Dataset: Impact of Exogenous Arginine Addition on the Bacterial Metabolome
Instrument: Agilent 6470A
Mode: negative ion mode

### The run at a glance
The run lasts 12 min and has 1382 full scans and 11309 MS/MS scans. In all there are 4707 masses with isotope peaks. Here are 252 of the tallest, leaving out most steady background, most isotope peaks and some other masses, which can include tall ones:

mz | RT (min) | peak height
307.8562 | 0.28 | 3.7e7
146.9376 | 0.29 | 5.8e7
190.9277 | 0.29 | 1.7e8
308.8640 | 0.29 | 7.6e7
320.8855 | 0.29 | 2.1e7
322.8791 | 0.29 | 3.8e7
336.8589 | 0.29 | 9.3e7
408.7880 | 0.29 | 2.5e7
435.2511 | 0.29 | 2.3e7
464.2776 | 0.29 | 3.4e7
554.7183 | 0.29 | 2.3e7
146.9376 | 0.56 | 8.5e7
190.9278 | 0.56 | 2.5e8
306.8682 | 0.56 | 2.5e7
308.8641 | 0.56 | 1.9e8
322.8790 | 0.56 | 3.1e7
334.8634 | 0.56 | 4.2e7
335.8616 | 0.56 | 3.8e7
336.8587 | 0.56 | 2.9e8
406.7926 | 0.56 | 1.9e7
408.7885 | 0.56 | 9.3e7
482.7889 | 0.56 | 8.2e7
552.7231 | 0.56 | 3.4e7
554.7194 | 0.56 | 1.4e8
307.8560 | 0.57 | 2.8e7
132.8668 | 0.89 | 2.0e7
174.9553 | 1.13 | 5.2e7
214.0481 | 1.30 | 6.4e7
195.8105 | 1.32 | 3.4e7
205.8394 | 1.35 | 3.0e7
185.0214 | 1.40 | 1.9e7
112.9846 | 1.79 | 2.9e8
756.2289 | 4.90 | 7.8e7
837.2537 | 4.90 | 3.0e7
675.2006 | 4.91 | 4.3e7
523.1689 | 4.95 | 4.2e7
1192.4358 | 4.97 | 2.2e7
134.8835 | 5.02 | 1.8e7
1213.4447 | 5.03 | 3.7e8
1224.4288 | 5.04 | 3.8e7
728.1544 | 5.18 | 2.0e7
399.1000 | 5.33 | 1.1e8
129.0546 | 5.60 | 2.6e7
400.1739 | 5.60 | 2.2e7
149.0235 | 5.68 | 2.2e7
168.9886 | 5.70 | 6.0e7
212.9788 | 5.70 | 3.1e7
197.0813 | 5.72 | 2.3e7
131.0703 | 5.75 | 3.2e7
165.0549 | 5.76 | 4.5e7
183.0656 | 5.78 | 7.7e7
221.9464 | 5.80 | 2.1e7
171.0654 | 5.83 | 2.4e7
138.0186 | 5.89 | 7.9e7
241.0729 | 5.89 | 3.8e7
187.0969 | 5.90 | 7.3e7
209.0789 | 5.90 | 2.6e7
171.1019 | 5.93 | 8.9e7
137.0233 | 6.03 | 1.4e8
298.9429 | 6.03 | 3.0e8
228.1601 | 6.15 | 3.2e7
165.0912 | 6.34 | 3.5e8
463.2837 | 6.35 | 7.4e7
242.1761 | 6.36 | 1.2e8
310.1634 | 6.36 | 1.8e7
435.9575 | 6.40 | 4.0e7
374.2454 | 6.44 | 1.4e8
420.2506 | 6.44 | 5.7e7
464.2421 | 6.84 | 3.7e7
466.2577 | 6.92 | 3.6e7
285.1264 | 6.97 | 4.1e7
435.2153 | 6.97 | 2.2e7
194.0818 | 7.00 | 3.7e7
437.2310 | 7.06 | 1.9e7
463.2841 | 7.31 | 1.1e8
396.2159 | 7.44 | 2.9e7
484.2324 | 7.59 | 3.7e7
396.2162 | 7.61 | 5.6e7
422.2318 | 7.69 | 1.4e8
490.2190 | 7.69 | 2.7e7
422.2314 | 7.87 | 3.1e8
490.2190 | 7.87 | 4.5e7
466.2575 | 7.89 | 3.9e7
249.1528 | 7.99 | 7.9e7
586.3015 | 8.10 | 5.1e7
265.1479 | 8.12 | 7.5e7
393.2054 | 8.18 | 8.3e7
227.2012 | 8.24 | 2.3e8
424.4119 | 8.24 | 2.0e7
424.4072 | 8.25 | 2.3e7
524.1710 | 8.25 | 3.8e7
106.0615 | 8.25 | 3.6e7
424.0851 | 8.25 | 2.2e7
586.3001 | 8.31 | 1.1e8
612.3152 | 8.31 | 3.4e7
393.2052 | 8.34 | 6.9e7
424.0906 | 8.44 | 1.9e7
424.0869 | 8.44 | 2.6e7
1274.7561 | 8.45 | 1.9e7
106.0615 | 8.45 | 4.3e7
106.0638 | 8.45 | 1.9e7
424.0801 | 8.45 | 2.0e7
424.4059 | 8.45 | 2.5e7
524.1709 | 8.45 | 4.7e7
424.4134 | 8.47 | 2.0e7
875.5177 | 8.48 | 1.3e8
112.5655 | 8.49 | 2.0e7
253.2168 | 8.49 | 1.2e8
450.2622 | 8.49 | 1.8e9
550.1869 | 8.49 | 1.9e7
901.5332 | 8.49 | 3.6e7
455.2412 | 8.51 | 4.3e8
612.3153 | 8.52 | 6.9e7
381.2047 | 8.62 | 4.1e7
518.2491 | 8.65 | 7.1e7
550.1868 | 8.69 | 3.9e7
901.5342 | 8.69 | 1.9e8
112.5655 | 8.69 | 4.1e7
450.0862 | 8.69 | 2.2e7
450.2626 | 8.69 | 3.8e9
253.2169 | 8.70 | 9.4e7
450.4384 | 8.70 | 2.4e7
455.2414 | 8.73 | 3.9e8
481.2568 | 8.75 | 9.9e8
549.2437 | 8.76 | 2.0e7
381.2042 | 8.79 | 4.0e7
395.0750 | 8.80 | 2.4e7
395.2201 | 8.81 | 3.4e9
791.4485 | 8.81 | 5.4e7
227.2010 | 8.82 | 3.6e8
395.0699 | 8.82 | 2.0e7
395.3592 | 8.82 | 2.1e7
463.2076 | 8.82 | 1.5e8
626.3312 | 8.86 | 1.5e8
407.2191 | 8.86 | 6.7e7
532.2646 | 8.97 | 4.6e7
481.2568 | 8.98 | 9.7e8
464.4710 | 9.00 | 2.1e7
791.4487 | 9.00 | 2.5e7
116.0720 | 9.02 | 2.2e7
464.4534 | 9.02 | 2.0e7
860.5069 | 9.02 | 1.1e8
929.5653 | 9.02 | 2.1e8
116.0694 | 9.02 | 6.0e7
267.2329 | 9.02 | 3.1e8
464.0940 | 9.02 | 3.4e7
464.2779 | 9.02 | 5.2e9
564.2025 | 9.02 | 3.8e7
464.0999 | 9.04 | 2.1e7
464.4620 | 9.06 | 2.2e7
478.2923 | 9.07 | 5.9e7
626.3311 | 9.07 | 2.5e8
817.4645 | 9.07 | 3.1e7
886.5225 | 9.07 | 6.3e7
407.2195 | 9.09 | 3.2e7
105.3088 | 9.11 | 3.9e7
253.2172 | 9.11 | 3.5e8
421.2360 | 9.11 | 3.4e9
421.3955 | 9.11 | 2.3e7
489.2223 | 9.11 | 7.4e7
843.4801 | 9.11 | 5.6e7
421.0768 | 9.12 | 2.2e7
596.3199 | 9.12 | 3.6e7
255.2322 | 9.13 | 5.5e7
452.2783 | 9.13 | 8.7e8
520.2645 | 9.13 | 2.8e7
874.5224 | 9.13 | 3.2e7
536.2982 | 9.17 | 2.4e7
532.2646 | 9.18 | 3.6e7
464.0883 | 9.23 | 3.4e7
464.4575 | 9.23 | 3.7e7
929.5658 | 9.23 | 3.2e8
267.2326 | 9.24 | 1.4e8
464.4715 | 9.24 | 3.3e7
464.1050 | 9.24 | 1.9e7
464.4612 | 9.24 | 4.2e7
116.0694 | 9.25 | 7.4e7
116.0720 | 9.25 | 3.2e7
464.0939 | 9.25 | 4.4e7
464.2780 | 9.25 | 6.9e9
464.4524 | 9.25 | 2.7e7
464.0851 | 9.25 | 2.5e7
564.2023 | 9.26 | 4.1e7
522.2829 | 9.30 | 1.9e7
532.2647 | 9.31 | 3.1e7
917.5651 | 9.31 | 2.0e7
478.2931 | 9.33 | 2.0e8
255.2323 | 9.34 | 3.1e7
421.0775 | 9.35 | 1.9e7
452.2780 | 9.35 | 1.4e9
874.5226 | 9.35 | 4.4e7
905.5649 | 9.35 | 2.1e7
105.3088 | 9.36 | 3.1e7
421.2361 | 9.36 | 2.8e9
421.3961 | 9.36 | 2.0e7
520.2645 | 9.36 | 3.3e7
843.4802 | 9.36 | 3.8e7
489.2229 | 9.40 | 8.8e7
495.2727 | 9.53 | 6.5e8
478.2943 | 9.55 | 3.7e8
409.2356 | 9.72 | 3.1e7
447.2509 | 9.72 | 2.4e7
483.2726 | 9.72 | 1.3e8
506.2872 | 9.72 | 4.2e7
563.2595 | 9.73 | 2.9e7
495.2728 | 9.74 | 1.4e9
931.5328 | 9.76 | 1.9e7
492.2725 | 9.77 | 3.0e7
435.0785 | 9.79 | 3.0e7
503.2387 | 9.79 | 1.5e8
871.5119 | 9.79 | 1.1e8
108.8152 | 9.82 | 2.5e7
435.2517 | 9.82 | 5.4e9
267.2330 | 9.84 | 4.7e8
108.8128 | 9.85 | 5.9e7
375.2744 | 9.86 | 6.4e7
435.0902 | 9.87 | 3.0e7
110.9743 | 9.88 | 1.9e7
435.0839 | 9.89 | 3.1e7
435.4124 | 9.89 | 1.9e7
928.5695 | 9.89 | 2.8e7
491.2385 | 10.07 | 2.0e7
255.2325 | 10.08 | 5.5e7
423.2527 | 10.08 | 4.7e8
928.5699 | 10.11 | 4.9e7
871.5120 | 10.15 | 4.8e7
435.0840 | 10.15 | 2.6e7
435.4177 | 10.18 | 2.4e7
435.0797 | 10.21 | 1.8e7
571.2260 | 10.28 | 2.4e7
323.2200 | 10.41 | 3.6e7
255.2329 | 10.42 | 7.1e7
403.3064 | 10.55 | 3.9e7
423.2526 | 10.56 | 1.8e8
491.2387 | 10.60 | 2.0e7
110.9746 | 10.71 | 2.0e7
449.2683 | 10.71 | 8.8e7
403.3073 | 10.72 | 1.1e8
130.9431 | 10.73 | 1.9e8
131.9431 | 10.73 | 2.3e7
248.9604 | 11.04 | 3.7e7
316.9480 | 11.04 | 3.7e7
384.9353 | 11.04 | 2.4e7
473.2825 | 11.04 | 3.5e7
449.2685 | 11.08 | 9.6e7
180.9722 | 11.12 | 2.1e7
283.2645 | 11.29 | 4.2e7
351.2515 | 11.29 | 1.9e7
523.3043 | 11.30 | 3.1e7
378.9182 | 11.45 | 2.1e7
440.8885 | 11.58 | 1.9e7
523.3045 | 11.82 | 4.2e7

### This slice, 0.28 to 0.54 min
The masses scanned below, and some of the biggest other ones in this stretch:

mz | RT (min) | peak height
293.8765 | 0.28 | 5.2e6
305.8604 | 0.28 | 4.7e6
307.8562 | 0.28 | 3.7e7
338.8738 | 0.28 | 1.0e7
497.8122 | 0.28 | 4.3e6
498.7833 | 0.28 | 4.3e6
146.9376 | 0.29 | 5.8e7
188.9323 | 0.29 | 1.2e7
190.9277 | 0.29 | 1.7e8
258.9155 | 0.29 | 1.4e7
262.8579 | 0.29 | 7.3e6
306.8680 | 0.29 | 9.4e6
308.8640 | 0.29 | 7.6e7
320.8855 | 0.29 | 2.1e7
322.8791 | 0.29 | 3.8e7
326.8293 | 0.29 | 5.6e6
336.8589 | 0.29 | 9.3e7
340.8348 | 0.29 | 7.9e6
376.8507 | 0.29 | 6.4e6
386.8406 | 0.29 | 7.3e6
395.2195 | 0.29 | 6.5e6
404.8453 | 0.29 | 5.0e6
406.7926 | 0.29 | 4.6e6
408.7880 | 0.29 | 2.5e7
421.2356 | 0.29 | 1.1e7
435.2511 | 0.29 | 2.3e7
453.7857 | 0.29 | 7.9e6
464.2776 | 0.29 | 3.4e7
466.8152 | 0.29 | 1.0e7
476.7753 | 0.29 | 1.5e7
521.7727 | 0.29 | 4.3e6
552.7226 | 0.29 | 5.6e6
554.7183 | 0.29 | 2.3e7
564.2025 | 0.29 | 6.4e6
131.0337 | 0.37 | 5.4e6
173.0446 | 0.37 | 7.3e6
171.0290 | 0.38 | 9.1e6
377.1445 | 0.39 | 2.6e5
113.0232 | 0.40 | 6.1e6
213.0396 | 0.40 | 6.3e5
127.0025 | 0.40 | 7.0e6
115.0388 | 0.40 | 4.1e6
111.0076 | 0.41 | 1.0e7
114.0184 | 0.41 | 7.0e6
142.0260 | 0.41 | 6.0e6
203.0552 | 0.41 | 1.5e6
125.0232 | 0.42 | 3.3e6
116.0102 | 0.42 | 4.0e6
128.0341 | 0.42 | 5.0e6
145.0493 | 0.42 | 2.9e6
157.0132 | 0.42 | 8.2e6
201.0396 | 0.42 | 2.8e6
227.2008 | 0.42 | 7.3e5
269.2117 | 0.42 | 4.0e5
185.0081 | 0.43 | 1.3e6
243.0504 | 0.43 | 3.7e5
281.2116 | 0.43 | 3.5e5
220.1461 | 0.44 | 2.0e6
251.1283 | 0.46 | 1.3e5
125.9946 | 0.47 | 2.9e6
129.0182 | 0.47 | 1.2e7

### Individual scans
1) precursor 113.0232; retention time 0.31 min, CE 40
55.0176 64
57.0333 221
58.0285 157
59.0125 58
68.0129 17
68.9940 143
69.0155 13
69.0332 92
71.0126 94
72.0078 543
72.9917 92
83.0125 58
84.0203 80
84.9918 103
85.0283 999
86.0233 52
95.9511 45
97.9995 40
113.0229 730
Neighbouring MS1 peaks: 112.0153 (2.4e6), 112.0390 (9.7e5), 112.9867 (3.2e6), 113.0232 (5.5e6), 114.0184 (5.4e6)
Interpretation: Precursor loses CO to 85.0283. The spectrum may be mixed.

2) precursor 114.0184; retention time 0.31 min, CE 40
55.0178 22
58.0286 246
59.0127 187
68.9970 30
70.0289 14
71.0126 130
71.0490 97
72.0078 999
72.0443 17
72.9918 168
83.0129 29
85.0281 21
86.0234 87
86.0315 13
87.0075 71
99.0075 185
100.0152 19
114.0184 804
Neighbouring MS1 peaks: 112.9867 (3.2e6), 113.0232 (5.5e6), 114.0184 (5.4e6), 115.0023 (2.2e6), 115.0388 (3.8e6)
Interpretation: Tentative composition C4H4NO3-. This spectrum alone may not be enough to confirm it.
Annotated peaks: 58.0286 = C2H4NO- loss of C2O2 | 59.0127 = C2H3O2- loss of C2HNO | 71.0126 = C3H3O2- loss of HNCO | 72.0078 = C2H2NO2- loss of C2H2O | 72.9918 = C2HO3- loss of C2H3N | 86.0234 = C3H4NO2- loss of CO | 87.0075 = C3H3O3- loss of HCN | 114.0184 = C4H4NO3- (precursor)
Structure candidates for C4H5NO3 [M-H]-, most likely first: 1H-pyrrole-2,3,5-triol, Oc1cc(O)c(O)[nH]1: 27% | N-acetyl-2-oxoacetamide, CC(=O)NC(=O)C=O: 7% | 1-hydroxypyrrole-2,4-diol, Oc1cc(O)n(O)c1: 5% | other: 61%

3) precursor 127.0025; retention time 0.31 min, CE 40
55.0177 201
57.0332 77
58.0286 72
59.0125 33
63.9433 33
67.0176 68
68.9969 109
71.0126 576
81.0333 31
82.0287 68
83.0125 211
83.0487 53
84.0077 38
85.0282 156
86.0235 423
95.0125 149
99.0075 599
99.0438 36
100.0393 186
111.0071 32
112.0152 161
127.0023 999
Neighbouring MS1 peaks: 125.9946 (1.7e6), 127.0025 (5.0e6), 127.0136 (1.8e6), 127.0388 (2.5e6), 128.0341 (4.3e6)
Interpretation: Ion C5H3O4-, likely [M-H]- of C5H4O4; structure open. The spectrum may be mixed.
Annotated peaks: 55.0177 = C3H3O- loss of C2O3 | 68.9969 = C3HO2- loss of C2H2O2 | 71.0126 = C3H3O2- loss of C2O2 | 83.0125 = C4H3O2- loss of CO2 | 99.0075 = C4H3O3- loss of CO | 127.0023 = C5H3O4- (precursor)

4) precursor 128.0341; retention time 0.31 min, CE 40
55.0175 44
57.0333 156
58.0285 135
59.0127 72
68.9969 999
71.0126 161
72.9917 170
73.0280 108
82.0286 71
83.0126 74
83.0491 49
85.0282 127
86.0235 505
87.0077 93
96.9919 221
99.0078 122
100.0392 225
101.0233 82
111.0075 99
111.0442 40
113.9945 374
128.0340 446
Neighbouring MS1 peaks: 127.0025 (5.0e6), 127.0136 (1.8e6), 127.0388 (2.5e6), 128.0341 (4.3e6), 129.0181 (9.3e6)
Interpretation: Tentative composition C5H6NO3-.
Annotated peaks: 55.0175 = C3H3O- loss of C2H3NO2 | 57.0333 = C3H5O- loss of C2HNO2 | 58.0285 = C2H4NO- loss of C3H2O2 | 59.0127 = C2H3O2- loss of C3H3NO | 68.9969 = C3HO2- loss of C2H5NO | 71.0126 = C3H3O2- loss of C2H3NO | 72.9917 = C2HO3- loss of C3H5N | 73.0280 = C3H5O2- loss of C2HNO | 82.0286 = C4H4NO- loss of CH2O2 | 83.0126 = C4H3O2- loss of CH3NO | 85.0282 = C4H5O2- loss of HNCO | 86.0235 = C3H4NO2- loss of C2H2O | 87.0077 = C3H3O3- loss of C2H3N | 96.9919 = C4HO3- loss of CH5N | 99.0078 = C4H3O3- loss of CH3N | 100.0392 = C4H6NO2- loss of CO | 101.0233 = C4H5O3- loss of HCN | 111.0075 = C5H3O3- loss of NH3 | 128.0340 = C5H6NO3- (precursor)

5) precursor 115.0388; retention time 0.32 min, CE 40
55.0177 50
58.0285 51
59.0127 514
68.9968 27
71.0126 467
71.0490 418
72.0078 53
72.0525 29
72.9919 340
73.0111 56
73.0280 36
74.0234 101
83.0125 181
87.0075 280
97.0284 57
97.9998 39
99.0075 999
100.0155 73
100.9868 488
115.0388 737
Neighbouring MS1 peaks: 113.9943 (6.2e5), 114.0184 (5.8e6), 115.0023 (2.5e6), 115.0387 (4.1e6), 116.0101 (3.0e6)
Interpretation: Tentative composition C5H7O3-.
Annotated peaks: 55.0177 = C3H3O- loss of C2H4O2 | 59.0127 = C2H3O2- loss of C3H4O | 71.0126 = C3H3O2- loss of C2H4O | 71.0490 = C4H7O- loss of CO2 | 72.9919 = C2HO3- loss of C3H6 | 83.0125 = C4H3O2- loss of CH4O | 87.0075 = C3H3O3- loss of C2H4 | 97.0284 = C5H5O2- loss of H2O | 99.0075 = C4H3O3- loss of CH4 | 115.0388 = C5H7O3- (precursor)

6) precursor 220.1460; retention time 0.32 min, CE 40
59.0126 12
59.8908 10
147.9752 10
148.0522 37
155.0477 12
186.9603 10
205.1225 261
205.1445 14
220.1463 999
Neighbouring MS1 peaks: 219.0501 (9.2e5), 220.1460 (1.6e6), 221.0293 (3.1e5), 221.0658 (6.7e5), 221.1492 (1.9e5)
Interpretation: Candidate ion formulas, none certain: C12H18N3O-, score 0.39.

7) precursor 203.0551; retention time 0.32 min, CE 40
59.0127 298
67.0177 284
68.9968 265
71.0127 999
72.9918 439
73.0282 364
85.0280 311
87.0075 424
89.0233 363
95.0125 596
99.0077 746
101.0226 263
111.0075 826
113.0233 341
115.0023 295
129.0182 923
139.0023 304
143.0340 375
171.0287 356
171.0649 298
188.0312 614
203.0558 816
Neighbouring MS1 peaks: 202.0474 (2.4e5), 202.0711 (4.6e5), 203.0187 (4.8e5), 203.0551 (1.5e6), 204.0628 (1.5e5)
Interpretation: Tentative composition C8H11O6-.
Annotated peaks: 59.0127 = C2H3O2- loss of C6H8O4 | 67.0177 = C4H3O- loss of C4H8O5 | 68.9968 = C3HO2- loss of C5H10O4 | 71.0127 = C3H3O2- loss of C5H8O4 | 72.9918 = C2HO3- loss of C6H10O3 | 73.0282 = C3H5O2- loss of C5H6O4 | 85.0280 = C4H5O2- loss of C4H6O4 | 87.0075 = C3H3O3- loss of C5H8O3 | 89.0233 = C3H5O3- loss of C5H6O3 | 95.0125 = C5H3O2- loss of C3H8O4 | 99.0077 = C4H3O3- loss of C4H8O3 | 111.0075 = C5H3O3- loss of C3H8O3 | 113.0233 = C5H5O3- loss of C3H6O3 | 115.0023 = C4H3O4- loss of C4H8O2 | 129.0182 = C5H5O4- loss of C3H6O2 | 143.0340 = C6H7O4- loss of C2H4O2 | 171.0287 = C7H7O5- loss of CH4O | 188.0312 = C7H8O6-• | 203.0558 = C8H11O6- (precursor)

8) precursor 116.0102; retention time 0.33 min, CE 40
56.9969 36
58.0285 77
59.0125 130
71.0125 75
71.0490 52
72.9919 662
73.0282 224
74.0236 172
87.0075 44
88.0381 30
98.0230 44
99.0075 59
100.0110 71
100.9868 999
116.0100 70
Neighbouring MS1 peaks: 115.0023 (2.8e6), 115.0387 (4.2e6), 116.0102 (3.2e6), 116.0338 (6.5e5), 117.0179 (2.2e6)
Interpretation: Tentative composition C2H2N3O3-. Much of the strong signal is not assigned to this ion.

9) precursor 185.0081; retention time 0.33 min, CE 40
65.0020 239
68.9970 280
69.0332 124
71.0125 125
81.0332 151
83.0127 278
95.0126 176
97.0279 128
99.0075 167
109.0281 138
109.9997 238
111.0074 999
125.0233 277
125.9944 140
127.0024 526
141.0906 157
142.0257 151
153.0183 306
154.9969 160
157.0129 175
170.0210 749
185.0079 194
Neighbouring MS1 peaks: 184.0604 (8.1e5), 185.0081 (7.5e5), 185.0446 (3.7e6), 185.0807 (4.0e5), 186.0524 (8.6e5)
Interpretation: Tentative composition C7H5O6-. The spectrum may be mixed.
Annotated peaks: 65.0020 = C4HO- loss of C3H4O5 | 68.9970 = C3HO2- loss of C4H4O4 | 69.0332 = C4H5O- loss of C3O5 | 71.0125 = C3H3O2- loss of C4H2O4 | 83.0127 = C4H3O2- loss of C3H2O4 | 95.0126 = C5H3O2- loss of C2H2O4 | 97.0279 = C5H5O2- loss of C2O4 | 99.0075 = C4H3O3- loss of C3H2O3 | 111.0074 = C5H3O3- loss of C2H2O3 | 127.0024 = C5H3O4- loss of C2H2O2 | 157.0129 = C6H5O5- loss of CO | 185.0079 = C7H5O6- (precursor)

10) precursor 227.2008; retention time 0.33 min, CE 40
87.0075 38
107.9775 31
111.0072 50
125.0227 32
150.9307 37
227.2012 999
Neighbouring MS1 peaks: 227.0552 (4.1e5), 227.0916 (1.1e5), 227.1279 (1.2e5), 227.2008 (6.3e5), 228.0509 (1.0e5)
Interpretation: Tentative composition C14H27O2-. Possibly formed in the source. The spectrum may be mixed.

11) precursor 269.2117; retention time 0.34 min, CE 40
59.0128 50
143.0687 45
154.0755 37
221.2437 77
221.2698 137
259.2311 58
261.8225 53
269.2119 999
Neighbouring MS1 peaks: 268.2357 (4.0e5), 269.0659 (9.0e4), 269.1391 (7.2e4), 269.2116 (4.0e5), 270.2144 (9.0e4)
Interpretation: Tentative composition C16H29O3-. Possibly formed in the source.

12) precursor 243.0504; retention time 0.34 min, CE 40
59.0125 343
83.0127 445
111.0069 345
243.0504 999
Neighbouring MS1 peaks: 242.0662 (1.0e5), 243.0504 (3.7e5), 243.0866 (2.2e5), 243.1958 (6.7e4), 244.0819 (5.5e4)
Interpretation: Composition C10H11O7-; not identified further.
Annotated peaks: 59.0125 = C2H3O2- loss of C8H8O5 | 83.0127 = C4H3O2- loss of C6H8O5 | 243.0504 = C10H11O7- (precursor)

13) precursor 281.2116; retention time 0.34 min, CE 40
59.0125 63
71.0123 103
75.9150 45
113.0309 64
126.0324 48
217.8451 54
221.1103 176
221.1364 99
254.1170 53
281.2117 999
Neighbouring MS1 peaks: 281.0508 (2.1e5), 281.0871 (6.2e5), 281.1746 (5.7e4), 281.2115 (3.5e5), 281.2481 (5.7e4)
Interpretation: Tentative composition C17H29O3-. A better scan would help confirm this. The spectrum may be mixed.

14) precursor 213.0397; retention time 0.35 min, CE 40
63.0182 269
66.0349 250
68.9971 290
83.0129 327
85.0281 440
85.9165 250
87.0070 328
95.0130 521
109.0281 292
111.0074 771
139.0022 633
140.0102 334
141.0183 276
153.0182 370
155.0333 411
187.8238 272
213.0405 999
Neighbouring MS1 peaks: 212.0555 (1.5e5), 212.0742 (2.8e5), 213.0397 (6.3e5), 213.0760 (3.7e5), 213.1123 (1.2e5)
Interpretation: Tentative composition C9H9O6-. The spectrum may be mixed.
Annotated peaks: 68.9971 = C3HO2- loss of C6H8O4 | 83.0129 = C4H3O2- loss of C5H6O4 | 85.0281 = C4H5O2- loss of C5H4O4 | 95.0130 = C5H3O2- loss of C4H6O4 | 109.0281 = C6H5O2- loss of C3H4O4 | 111.0074 = C5H3O3- loss of C4H6O3 | 140.0102 = C6H4O4-• | 141.0183 = C6H5O4- loss of C3H4O2 | 153.0182 = C7H5O4- loss of C2H4O2 | 155.0333 = C7H7O4- loss of C2H2O2 | 213.0405 = C9H9O6- (precursor)

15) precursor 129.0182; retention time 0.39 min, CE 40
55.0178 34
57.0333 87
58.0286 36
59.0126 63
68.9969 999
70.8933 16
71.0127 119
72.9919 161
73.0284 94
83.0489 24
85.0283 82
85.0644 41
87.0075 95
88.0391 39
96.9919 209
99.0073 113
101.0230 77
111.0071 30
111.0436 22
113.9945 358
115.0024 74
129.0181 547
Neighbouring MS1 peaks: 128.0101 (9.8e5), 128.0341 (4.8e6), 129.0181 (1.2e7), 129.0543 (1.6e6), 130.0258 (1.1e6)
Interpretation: Composition C5H5O4-; not identified further.
Annotated peaks: 57.0333 = C3H5O- loss of C2O3 | 59.0126 = C2H3O2- loss of C3H2O2 | 68.9969 = C3HO2- loss of C2H4O2 | 71.0127 = C3H3O2- loss of C2H2O2 | 72.9919 = C2HO3- loss of C3H4O | 73.0284 = C3H5O2- loss of C2O2 | 85.0283 = C4H5O2- loss of CO2 | 87.0075 = C3H3O3- loss of C2H2O | 96.9919 = C4HO3- loss of CH4O | 99.0073 = C4H3O3- loss of CH2O | 101.0230 = C4H5O3- loss of CO | 113.9945 = C4H2O4-• | 115.0024 = C4H3O4- loss of CH2 | 129.0181 = C5H5O4- (precursor)

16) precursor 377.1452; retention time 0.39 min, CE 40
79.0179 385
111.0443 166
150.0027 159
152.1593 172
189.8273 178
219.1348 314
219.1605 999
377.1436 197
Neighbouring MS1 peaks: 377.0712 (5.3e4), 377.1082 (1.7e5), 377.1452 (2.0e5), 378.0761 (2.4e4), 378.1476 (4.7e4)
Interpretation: Candidate ion formulas, none certain: C17H21N4O6-, score 0.41. The spectrum may be mixed.

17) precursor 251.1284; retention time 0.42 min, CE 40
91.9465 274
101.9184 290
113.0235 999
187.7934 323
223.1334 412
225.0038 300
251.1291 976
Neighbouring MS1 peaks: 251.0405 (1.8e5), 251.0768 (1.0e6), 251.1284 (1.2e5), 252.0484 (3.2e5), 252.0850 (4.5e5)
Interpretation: Tentative composition C14H19O4-. The spectrum may be mixed.
Annotated peaks: 113.0235 = C5H5O3- loss of C9H14O | 223.1334 = C13H19O3- loss of CO | 251.1291 = C14H19O4- (precursor)

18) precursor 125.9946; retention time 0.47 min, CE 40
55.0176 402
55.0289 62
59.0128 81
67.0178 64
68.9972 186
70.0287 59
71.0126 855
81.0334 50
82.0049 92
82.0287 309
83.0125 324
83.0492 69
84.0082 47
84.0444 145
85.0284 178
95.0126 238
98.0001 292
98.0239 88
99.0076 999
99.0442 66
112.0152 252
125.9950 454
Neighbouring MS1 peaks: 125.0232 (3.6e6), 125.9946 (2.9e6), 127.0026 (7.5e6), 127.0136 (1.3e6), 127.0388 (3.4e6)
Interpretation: Tentative composition C3N3O3-. Another ion of the same compound would help confirm this. Much of the strong signal is not assigned to this ion. The spectrum may be mixed.

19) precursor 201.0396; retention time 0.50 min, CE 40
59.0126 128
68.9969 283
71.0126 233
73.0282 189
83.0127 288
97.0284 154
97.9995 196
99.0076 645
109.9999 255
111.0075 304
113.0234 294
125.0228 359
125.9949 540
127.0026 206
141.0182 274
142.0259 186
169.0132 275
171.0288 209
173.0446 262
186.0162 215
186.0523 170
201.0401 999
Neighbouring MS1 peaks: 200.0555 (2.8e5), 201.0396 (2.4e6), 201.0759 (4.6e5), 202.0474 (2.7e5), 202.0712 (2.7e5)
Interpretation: Tentative composition C8H9O6-.
Annotated peaks: 59.0126 = C2H3O2- loss of C6H6O4 | 68.9969 = C3HO2- loss of C5H8O4 | 71.0126 = C3H3O2- loss of C5H6O4 | 73.0282 = C3H5O2- loss of C5H4O4 | 83.0127 = C4H3O2- loss of C4H6O4 | 97.0284 = C5H5O2- loss of C3H4O4 | 97.9995 = C4H2O3-• | 99.0076 = C4H3O3- loss of C4H6O3 | 111.0075 = C5H3O3- loss of C3H6O3 | 113.0234 = C5H5O3- loss of C3H4O3 | 125.0228 = C6H5O3- loss of C2H4O3 | 127.0026 = C5H3O4- loss of C3H6O2 | 141.0182 = C6H5O4- loss of C2H4O2 | 142.0259 = C6H6O4-• | 169.0132 = C7H5O5- loss of CH4O | 171.0288 = C7H7O5- loss of CH2O | 173.0446 = C7H9O5- loss of CO | 186.0162 = C7H6O6-• | 201.0401 = C8H9O6- (precursor)

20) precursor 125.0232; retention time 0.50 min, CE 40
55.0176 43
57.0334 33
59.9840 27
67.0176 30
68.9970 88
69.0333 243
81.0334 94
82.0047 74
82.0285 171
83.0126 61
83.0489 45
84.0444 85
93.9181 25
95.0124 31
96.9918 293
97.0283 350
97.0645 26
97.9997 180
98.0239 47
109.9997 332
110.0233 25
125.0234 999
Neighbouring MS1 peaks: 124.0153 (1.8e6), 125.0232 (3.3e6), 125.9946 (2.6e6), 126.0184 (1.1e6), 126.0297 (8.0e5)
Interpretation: Composition C6H5O3-; not identified further.
Annotated peaks: 55.0176 = C3H3O- loss of C3H2O2 | 67.0176 = C4H3O- loss of C2H2O2 | 68.9970 = C3HO2- loss of C3H4O | 69.0333 = C4H5O- loss of C2O2 | 81.0334 = C5H5O- loss of CO2 | 82.0047 = C4H2O2-• | 83.0126 = C4H3O2- loss of C2H2O | 95.0124 = C5H3O2- loss of CH2O | 96.9918 = C4HO3- loss of C2H4 | 97.0283 = C5H5O2- loss of CO | 97.9997 = C4H2O3-• | 125.0234 = C6H5O3- (precursor)

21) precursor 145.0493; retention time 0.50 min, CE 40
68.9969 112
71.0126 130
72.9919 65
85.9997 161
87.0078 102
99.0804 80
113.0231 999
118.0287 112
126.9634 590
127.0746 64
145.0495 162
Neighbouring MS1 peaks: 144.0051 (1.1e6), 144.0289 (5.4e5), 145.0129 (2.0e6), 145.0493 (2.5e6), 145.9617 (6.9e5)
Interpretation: Composition C6H9O4-; not identified further.
Annotated peaks: 68.9969 = C3HO2- loss of C3H8O2 | 71.0126 = C3H3O2- loss of C3H6O2 | 72.9919 = C2HO3- loss of C4H8O | 87.0078 = C3H3O3- loss of C3H6O | 113.0231 = C5H5O3- loss of CH4O | 145.0495 = C6H9O4- (precursor)

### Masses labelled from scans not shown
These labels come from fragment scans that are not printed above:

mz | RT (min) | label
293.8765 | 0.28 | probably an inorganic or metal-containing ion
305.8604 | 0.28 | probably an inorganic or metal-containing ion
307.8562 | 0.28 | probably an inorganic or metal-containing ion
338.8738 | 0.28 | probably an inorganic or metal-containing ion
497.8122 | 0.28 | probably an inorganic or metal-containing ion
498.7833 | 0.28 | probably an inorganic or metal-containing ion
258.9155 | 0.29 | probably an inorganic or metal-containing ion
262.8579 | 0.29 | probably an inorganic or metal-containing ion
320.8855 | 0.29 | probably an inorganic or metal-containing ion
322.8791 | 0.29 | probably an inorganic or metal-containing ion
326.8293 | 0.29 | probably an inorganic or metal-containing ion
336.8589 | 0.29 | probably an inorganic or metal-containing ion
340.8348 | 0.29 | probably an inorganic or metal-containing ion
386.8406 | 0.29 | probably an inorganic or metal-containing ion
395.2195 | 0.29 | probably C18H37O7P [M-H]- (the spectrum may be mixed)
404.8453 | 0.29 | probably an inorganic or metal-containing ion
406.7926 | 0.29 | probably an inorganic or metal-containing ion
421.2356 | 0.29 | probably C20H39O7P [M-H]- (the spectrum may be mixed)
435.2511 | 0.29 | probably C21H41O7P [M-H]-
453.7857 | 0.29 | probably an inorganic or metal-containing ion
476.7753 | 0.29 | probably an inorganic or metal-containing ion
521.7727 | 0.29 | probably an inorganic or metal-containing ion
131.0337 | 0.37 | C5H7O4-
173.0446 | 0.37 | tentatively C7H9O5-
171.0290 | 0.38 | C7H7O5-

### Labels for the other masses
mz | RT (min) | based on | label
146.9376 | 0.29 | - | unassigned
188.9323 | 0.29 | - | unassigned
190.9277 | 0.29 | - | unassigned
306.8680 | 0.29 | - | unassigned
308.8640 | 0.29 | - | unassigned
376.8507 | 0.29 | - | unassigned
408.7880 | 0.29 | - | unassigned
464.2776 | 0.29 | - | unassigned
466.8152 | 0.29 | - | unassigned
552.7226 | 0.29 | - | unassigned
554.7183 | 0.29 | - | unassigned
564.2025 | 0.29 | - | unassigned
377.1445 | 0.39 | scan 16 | unassigned
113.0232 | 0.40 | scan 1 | unassigned
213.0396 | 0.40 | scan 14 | tentatively C9H9O6- (the spectrum may be mixed)
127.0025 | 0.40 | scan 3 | probably C5H4O4 [M-H]- (the spectrum may be mixed)
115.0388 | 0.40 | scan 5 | tentatively C5H7O3-
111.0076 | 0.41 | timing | probably [M-H]- of the molecule that gives 171.0290 (C5H4O3)
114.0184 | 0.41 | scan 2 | tentatively C4H4NO3-
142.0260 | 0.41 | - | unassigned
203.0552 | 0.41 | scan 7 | tentatively C8H11O6-
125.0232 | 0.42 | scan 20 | C6H5O3-
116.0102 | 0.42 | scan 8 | tentatively C2H2N3O3- (the spectrum may be mixed)
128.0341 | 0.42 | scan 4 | tentatively C5H6NO3-
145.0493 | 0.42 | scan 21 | C6H9O4-
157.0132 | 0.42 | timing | probably [M+HCOO]- of the molecule that gives 171.0290 (C5H4O3)
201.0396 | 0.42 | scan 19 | tentatively C8H9O6-
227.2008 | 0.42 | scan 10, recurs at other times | tentatively C14H27O2- (the spectrum may be mixed) (perhaps background, or a peak's tail)
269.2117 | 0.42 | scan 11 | tentatively C16H29O3-
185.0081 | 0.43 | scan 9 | tentatively C7H5O6- (the spectrum may be mixed)
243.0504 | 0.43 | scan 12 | C10H11O7-
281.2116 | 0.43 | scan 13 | tentatively C17H29O3- (the spectrum may be mixed)
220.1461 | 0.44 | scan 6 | unassigned
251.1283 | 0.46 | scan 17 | tentatively C14H19O4- (the spectrum may be mixed)
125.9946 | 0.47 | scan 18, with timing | C3N3O3-, probably an in-source fragment of the molecule that gives 201.0396 (tentatively C8H9O6-)
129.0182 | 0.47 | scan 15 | C5H5O4-

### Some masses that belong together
- At 0.38 min, 3 masses probably come from one molecule, C5H4O3: 171.0290 [M+CH3COO]-, 111.0076 [M-H]- and 157.0132 [M+HCOO]-.